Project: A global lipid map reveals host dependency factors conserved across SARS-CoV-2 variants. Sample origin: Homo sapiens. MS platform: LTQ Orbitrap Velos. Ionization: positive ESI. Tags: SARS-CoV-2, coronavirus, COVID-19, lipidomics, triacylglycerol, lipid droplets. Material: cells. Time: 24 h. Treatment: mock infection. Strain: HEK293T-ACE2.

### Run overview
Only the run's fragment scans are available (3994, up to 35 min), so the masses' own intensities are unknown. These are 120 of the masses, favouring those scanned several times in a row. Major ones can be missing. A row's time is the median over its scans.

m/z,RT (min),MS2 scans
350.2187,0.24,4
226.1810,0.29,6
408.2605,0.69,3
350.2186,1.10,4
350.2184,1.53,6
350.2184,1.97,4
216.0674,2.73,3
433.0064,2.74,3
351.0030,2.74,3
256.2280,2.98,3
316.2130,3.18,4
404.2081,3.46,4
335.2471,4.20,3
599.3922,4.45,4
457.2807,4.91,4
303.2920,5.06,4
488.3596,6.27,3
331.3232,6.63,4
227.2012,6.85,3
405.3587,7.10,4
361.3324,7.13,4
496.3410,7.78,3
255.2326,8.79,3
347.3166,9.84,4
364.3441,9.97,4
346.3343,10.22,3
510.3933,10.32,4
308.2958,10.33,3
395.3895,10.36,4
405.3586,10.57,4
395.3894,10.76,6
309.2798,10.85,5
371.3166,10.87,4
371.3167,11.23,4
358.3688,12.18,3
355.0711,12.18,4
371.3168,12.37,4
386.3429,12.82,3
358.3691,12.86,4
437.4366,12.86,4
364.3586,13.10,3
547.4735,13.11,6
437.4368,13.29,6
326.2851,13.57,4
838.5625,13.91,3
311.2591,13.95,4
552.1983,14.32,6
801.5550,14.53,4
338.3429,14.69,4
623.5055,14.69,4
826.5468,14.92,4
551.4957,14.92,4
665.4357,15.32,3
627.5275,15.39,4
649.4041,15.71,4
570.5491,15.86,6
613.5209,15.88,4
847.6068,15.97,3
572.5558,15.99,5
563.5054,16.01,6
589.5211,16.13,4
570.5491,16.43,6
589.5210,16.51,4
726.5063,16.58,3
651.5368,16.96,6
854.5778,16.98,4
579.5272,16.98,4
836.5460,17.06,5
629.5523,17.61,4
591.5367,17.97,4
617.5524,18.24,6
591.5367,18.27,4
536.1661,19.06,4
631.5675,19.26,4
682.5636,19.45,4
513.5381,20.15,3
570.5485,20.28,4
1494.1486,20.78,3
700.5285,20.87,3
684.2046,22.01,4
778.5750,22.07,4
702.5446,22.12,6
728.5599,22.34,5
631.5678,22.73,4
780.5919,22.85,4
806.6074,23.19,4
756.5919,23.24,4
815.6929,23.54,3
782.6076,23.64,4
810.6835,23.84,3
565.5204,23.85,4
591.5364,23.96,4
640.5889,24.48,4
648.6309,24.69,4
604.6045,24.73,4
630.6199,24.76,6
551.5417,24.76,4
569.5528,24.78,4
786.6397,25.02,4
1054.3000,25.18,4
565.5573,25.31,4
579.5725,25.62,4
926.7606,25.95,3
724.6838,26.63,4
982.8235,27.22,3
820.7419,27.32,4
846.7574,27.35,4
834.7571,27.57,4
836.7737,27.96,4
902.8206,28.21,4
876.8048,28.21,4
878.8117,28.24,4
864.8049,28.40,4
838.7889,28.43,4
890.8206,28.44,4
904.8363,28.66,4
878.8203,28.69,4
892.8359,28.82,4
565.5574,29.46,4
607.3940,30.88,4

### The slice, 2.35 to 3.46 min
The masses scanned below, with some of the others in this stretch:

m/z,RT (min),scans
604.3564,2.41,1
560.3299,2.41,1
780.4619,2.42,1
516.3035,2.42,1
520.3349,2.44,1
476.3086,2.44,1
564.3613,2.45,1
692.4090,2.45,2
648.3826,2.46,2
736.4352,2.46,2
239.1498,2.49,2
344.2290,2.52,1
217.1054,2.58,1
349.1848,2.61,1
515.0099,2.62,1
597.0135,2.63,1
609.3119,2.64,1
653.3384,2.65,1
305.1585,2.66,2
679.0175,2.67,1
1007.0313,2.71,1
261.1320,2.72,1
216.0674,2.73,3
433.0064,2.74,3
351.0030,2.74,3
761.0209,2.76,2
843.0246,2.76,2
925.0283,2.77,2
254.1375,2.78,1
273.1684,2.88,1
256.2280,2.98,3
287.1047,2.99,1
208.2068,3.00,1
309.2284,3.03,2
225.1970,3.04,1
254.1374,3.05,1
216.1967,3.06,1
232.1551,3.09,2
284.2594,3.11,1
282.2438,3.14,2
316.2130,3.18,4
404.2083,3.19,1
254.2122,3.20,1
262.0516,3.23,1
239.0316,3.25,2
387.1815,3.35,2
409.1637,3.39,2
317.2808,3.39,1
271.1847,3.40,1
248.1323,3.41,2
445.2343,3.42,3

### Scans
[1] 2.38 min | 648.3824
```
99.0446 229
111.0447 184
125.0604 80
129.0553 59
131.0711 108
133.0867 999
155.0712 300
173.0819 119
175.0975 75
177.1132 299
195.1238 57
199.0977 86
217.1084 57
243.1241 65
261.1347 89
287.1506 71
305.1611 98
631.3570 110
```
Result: Likely formula C28H54O15 ([M+NH4]+, ion C28H58NO15+).
Annotated peaks: 631.3570 C28H55O15+; 305.1611 C14H25O7+; 287.1506 C14H23O6+; 261.1347 C12H21O6+; 243.1241 C12H19O5+; 217.1084 C10H17O5+; 199.0977 C10H15O4+; 195.1238 C8H19O5+; 177.1132 C8H17O4+; 175.0975 C8H15O4+; 173.0819 C8H13O4+; 155.0712 C8H11O3+; 133.0867 C6H13O3+; 131.0711 C6H11O3+; 129.0553 C6H9O3+; 125.0604 C7H9O2+; 111.0447 C6H7O2+; 99.0446 C5H7O2+

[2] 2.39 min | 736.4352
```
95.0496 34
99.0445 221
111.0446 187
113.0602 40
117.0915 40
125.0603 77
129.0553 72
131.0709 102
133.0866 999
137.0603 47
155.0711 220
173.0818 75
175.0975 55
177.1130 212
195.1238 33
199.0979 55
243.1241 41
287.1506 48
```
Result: Ion formula probably C32H66NO17+.
Annotated peaks: 287.1506 C14H23O6+; 243.1241 C12H19O5+; 199.0979 C10H15O4+; 177.1130 C8H17O4+; 175.0975 C8H15O4+; 173.0818 C8H13O4+; 155.0711 C8H11O3+; 137.0603 C8H9O2+; 133.0866 C6H13O3+; 131.0709 C6H11O3+; 129.0553 C6H9O3+; 125.0603 C7H9O2+; 113.0602 C6H9O2+; 111.0446 C6H7O2+; 99.0445 C5H7O2+

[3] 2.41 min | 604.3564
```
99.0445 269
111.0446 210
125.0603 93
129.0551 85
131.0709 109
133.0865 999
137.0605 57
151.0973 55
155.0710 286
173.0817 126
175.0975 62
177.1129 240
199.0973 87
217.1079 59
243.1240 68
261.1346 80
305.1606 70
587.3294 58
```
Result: Likely formula C26H50O14 ([M+NH4]+, ion C26H54NO14+).
Annotated peaks: 587.3294 C26H51O14+; 305.1606 C14H25O7+; 261.1346 C12H21O6+; 243.1240 C12H19O5+; 217.1079 C10H17O5+; 199.0973 C10H15O4+; 177.1129 C8H17O4+; 175.0975 C8H15O4+; 173.0817 C8H13O4+; 155.0710 C8H11O3+; 151.0973 C6H15O4+; 137.0605 C8H9O2+; 133.0865 C6H13O3+; 131.0709 C6H11O3+; 129.0551 C6H9O3+; 125.0603 C7H9O2+; 111.0446 C6H7O2+; 99.0445 C5H7O2+

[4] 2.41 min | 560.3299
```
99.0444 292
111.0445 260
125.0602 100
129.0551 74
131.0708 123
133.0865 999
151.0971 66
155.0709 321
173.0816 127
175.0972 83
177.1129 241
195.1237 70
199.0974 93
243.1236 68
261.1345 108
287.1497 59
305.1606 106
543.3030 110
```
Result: Likely formula C24H46O13 ([M+NH4]+, ion C24H50NO13+).
Annotated peaks: 543.3030 C24H47O13+; 305.1606 C14H25O7+; 287.1497 C14H23O6+; 261.1345 C12H21O6+; 243.1236 C12H19O5+; 199.0974 C10H15O4+; 195.1237 C8H19O5+; 177.1129 C8H17O4+; 175.0972 C8H15O4+; 173.0816 C8H13O4+; 155.0709 C8H11O3+; 151.0971 C6H15O4+; 133.0865 C6H13O3+; 131.0708 C6H11O3+; 129.0551 C6H9O3+; 125.0602 C7H9O2+; 111.0445 C6H7O2+; 99.0444 C5H7O2+

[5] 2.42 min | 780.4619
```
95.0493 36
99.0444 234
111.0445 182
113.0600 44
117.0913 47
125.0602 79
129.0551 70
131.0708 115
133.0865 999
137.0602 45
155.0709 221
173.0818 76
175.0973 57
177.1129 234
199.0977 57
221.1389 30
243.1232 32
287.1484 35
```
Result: Low-mass fragments fit 155.0709 C8H11O3+, 133.0865 C6H13O3+, 131.0708 C6H11O3+, 129.0551 C6H9O3+, 125.0602 C7H9O2+, 111.0445 C6H7O2+, 99.0444 C5H7O2+.

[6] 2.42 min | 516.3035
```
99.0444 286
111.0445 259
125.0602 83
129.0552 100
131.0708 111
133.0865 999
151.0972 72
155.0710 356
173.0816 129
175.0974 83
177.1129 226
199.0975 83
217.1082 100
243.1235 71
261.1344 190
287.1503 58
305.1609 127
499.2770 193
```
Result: Likely formula C22H42O12 ([M+NH4]+, ion C22H46NO12+).
Annotated peaks: 499.2770 C22H43O12+; 261.1344 C12H21O6+; 243.1235 C12H19O5+; 217.1082 C10H17O5+; 199.0975 C10H15O4+; 177.1129 C8H17O4+; 175.0974 C8H15O4+; 173.0816 C8H13O4+; 155.0710 C8H11O3+; 151.0972 C6H15O4+; 133.0865 C6H13O3+; 131.0708 C6H11O3+; 129.0552 C6H9O3+; 125.0602 C7H9O2+; 111.0445 C6H7O2+; 99.0444 C5H7O2+
Chance of each structure for C22H42O12 [M+NH4]+: OCCOCCOCCOCCOC1COC2C(OCCOCCOCCOCCO)COC12: 0.11; O=C(CCCCC(=O)OCCOCCOCCOCCO)OCCOCCOCCOCCO: 0.05; other: 0.84

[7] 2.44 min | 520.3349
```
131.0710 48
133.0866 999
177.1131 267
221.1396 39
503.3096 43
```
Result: Likely undecaethylene glycol, OCCOCCOCCOCCOCCOCCOCCOCCOCCOCCOCCO (C22H46O12, [M+NH4]+). Class: Organooxygen compounds.
Annotated peaks: 503.3096 C22H47O12+; 177.1131 C8H17O4+ from *CCOCCOCCOCCO; 133.0866 C6H13O3+ from *CCOCCOCCO; 131.0710 C6H11O3+
Chance of each structure for C22H46O12 [M+NH4]+: undecaethylene glycol, OCCOCCOCCOCCOCCOCCOCCOCCOCCOCCOCCO: 0.87; other: 0.13

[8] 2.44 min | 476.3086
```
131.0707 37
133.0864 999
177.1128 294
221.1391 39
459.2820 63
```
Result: Likely decaethylene glycol, OCCOCCOCCOCCOCCOCCOCCOCCOCCOCCO (C20H42O11, [M+NH4]+). Class: Organooxygen compounds.
Annotated peaks: 459.2820 C20H43O11+; 177.1128 C8H17O4+ from *CCOCCOCCOCCO; 133.0864 C6H13O3+ from *CCOCCOCCO
Chance of each structure for C20H42O11 [M+NH4]+: decaethylene glycol, OCCOCCOCCOCCOCCOCCOCCOCCOCCOCCO: 0.87; other: 0.13

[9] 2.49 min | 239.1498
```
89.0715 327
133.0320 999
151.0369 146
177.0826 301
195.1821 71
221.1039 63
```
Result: Ion formula C10H23O6+; adduct and structure open. A better scan would help confirm this. Some main peaks are unassigned, so the spectrum may be mixed.

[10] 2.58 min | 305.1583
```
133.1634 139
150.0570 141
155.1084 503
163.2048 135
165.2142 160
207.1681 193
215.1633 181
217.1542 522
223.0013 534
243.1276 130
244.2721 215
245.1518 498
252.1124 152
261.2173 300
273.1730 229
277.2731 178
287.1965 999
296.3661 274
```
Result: Ion formula probably C12H26NaO7+. This ion alone may not settle the call. Some main peaks are unassigned, so the spectrum may be mixed.

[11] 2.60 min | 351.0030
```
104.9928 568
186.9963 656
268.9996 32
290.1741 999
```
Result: Probably not a sample metabolite as such: salt cluster ion, C8H12O8Na5+.

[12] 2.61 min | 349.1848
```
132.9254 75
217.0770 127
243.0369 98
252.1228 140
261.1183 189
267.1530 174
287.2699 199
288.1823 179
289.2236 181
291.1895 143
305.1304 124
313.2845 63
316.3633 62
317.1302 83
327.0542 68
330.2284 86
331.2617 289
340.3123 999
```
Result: Ion formula probably C14H30NaO8+. This ion alone may not settle the call. Some main peaks are unassigned, so the spectrum may be mixed.

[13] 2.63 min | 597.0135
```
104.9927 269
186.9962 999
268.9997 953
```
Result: Probably not a sample metabolite as such: salt cluster ion, C14H21O14Na8+.

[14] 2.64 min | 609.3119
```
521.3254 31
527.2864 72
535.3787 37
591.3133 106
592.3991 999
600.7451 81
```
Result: Ion formula probably C26H50NaO14+. This ion alone may not settle the call.

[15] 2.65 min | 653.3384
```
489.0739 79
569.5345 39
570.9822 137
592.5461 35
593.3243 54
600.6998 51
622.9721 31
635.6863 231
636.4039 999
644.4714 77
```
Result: Ion formula probably C28H54NaO15+. This ion alone may not settle the call.

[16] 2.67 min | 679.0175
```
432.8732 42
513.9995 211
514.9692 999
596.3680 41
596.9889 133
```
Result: Likely inorganic or metal-containing ion.

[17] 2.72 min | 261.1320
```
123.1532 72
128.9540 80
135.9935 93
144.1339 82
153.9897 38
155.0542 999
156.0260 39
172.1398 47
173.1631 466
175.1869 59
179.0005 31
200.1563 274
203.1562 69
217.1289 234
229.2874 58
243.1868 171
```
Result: Ion formula probably C10H22NaO6+. A better scan would help confirm this. Some main peaks are unassigned, so the spectrum may be mixed.

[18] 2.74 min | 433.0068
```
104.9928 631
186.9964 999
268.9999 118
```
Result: Probably not a sample metabolite as such: salt cluster ion, C10H15O10Na6+.

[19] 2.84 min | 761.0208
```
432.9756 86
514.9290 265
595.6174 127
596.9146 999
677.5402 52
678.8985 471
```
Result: Probably not a sample metabolite as such: salt cluster ion, C18H27O18Na10+. A better scan would help confirm this.

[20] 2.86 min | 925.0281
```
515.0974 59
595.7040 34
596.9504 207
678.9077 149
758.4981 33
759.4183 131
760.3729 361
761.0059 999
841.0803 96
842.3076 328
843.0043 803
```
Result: Probably not a sample metabolite as such: salt cluster ion, C22H33O22Na12+. A better scan would help confirm this.

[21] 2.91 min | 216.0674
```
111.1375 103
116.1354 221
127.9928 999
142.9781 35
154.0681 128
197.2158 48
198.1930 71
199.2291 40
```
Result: Ion formula probably C7H15NNaO3S+. A better scan would help confirm this. Some main peaks are unassigned, so the spectrum may be mixed.

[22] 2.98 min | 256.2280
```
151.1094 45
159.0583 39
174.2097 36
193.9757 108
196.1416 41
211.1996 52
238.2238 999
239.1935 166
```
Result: Ion formula probably C15H30NO2+. Some main peaks are unassigned, so the spectrum may be mixed.

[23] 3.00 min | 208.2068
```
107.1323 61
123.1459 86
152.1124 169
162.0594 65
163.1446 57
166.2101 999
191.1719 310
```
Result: Ion formula probably C14H26N+. Some main peaks are unassigned, so the spectrum may be mixed.

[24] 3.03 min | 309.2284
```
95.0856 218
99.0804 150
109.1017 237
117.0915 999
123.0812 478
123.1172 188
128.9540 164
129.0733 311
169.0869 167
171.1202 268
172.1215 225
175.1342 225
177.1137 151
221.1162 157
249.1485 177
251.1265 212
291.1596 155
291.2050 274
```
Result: [M+H]+ of C15H32O6; best candidate, uncertain: PPG (5), CC(O)COC(C)COC(C)COC(C)COC(C)CO. A better scan would help confirm this.
Annotated peaks: 177.1137 C8H17O4+; 175.1342 C9H19O3+; 169.0869 C9H13O3+; 123.1172 C9H15+; 123.0812 C8H11O+; 117.0915 C6H13O2+; 109.1017 C8H13+; 99.0804 C6H11O+; 95.0856 C7H11+
Chance of each structure for C15H32O6 [M+H]+: PPG (5), CC(O)COC(C)COC(C)COC(C)COC(C)CO: 0.51; CC(O)COC(C)COCC(C)OCC(C)OCC(C)O: 0.04; CC(O)COCC(C)OC(C)COCC(C)OC(C)CO: 0.04; other: 0.41

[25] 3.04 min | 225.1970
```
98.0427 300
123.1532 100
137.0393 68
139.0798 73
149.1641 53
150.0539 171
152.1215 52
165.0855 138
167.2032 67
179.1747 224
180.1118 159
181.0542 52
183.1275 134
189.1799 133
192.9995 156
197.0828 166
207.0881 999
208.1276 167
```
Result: Ion formula probably C13H25N2O+. Some main peaks are unassigned, so the spectrum may be mixed.

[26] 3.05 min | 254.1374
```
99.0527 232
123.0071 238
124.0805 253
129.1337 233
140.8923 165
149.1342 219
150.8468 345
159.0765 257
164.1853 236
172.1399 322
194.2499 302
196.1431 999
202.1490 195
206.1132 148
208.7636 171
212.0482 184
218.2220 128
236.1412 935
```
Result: Ion formula probably C11H21NNaO4+. This ion alone may not settle the call. Some main peaks are unassigned, so the spectrum may be mixed.

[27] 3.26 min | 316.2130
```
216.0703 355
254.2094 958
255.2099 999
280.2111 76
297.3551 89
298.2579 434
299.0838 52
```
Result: Ion formula probably C16H30NO5+. A better scan would help confirm this. Some main peaks are unassigned, so the spectrum may be mixed.

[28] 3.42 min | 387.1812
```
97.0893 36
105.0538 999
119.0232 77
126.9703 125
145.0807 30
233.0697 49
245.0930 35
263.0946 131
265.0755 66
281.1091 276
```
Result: Ion formula probably C22H27O6+. A better scan would help confirm this.

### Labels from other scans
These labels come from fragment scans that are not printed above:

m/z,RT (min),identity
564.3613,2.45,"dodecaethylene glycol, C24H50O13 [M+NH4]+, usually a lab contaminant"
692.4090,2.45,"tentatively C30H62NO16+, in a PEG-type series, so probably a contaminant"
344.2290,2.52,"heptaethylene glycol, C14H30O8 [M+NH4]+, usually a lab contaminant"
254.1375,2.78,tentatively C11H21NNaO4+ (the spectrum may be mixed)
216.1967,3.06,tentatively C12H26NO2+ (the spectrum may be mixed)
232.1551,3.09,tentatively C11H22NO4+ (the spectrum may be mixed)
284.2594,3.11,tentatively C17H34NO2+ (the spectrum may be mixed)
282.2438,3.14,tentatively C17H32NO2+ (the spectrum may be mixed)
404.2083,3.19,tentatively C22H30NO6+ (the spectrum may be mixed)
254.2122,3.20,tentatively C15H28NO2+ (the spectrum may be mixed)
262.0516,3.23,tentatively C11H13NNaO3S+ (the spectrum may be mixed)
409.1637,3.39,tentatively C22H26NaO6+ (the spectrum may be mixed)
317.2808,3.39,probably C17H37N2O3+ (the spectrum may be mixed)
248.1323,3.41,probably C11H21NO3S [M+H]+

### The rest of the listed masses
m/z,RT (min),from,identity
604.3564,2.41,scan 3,"probably C26H50O14 [M+NH4]+, in a PEG-type series, so probably a contaminant"
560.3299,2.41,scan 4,"probably C24H46O13 [M+NH4]+, in a PEG-type series, so probably a contaminant"
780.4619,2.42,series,"likely an ethoxylated polymer, in a series 44.026 Da apart in neutral mass"
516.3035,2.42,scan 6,"probably C22H42O12 [M+NH4]+, in a PEG-type series, so probably a contaminant"
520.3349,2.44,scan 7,"likely undecaethylene glycol, C22H46O12 [M+NH4]+, usually a lab contaminant"
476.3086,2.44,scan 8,"likely decaethylene glycol, C20H42O11 [M+NH4]+, usually a lab contaminant"
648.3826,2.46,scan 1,"probably C28H54O15 [M+NH4]+, in a PEG-type series, so probably a contaminant"
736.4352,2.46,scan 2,"tentatively C32H66NO17+, in a PEG-type series, so probably a contaminant"
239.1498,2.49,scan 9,probably C10H23O6+ (the spectrum may be mixed)
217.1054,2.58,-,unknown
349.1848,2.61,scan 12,tentatively C14H30NaO8+ (the spectrum may be mixed)
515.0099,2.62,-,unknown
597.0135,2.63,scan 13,probably a salt cluster ion
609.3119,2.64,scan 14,tentatively C26H50NaO14+
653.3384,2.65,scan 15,tentatively C28H54NaO15+
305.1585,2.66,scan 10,tentatively C12H26NaO7+ (the spectrum may be mixed)
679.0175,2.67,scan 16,probably an inorganic or metal-containing ion
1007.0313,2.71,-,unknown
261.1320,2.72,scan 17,tentatively C10H22NaO6+ (the spectrum may be mixed)
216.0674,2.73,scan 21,tentatively C7H15NNaO3S+ (the spectrum may be mixed)
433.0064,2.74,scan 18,probably a salt cluster ion
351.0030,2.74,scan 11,probably a salt cluster ion
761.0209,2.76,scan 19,probably a salt cluster ion
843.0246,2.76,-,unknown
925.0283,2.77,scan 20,probably a salt cluster ion
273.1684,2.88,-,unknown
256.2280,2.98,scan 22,tentatively C15H30NO2+ (the spectrum may be mixed)
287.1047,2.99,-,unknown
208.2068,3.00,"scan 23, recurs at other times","tentatively C14H26N+ (the spectrum may be mixed) (perhaps background, or a peak's tail)"
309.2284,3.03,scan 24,"tentatively PPG (5), C15H32O6 [M+H]+, usually a lab contaminant"
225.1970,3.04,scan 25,tentatively C13H25N2O+ (the spectrum may be mixed)
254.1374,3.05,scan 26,tentatively C11H21NNaO4+ (the spectrum may be mixed)
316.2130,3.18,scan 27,tentatively C16H30NO5+ (the spectrum may be mixed)
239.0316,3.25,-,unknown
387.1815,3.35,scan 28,tentatively C22H27O6+
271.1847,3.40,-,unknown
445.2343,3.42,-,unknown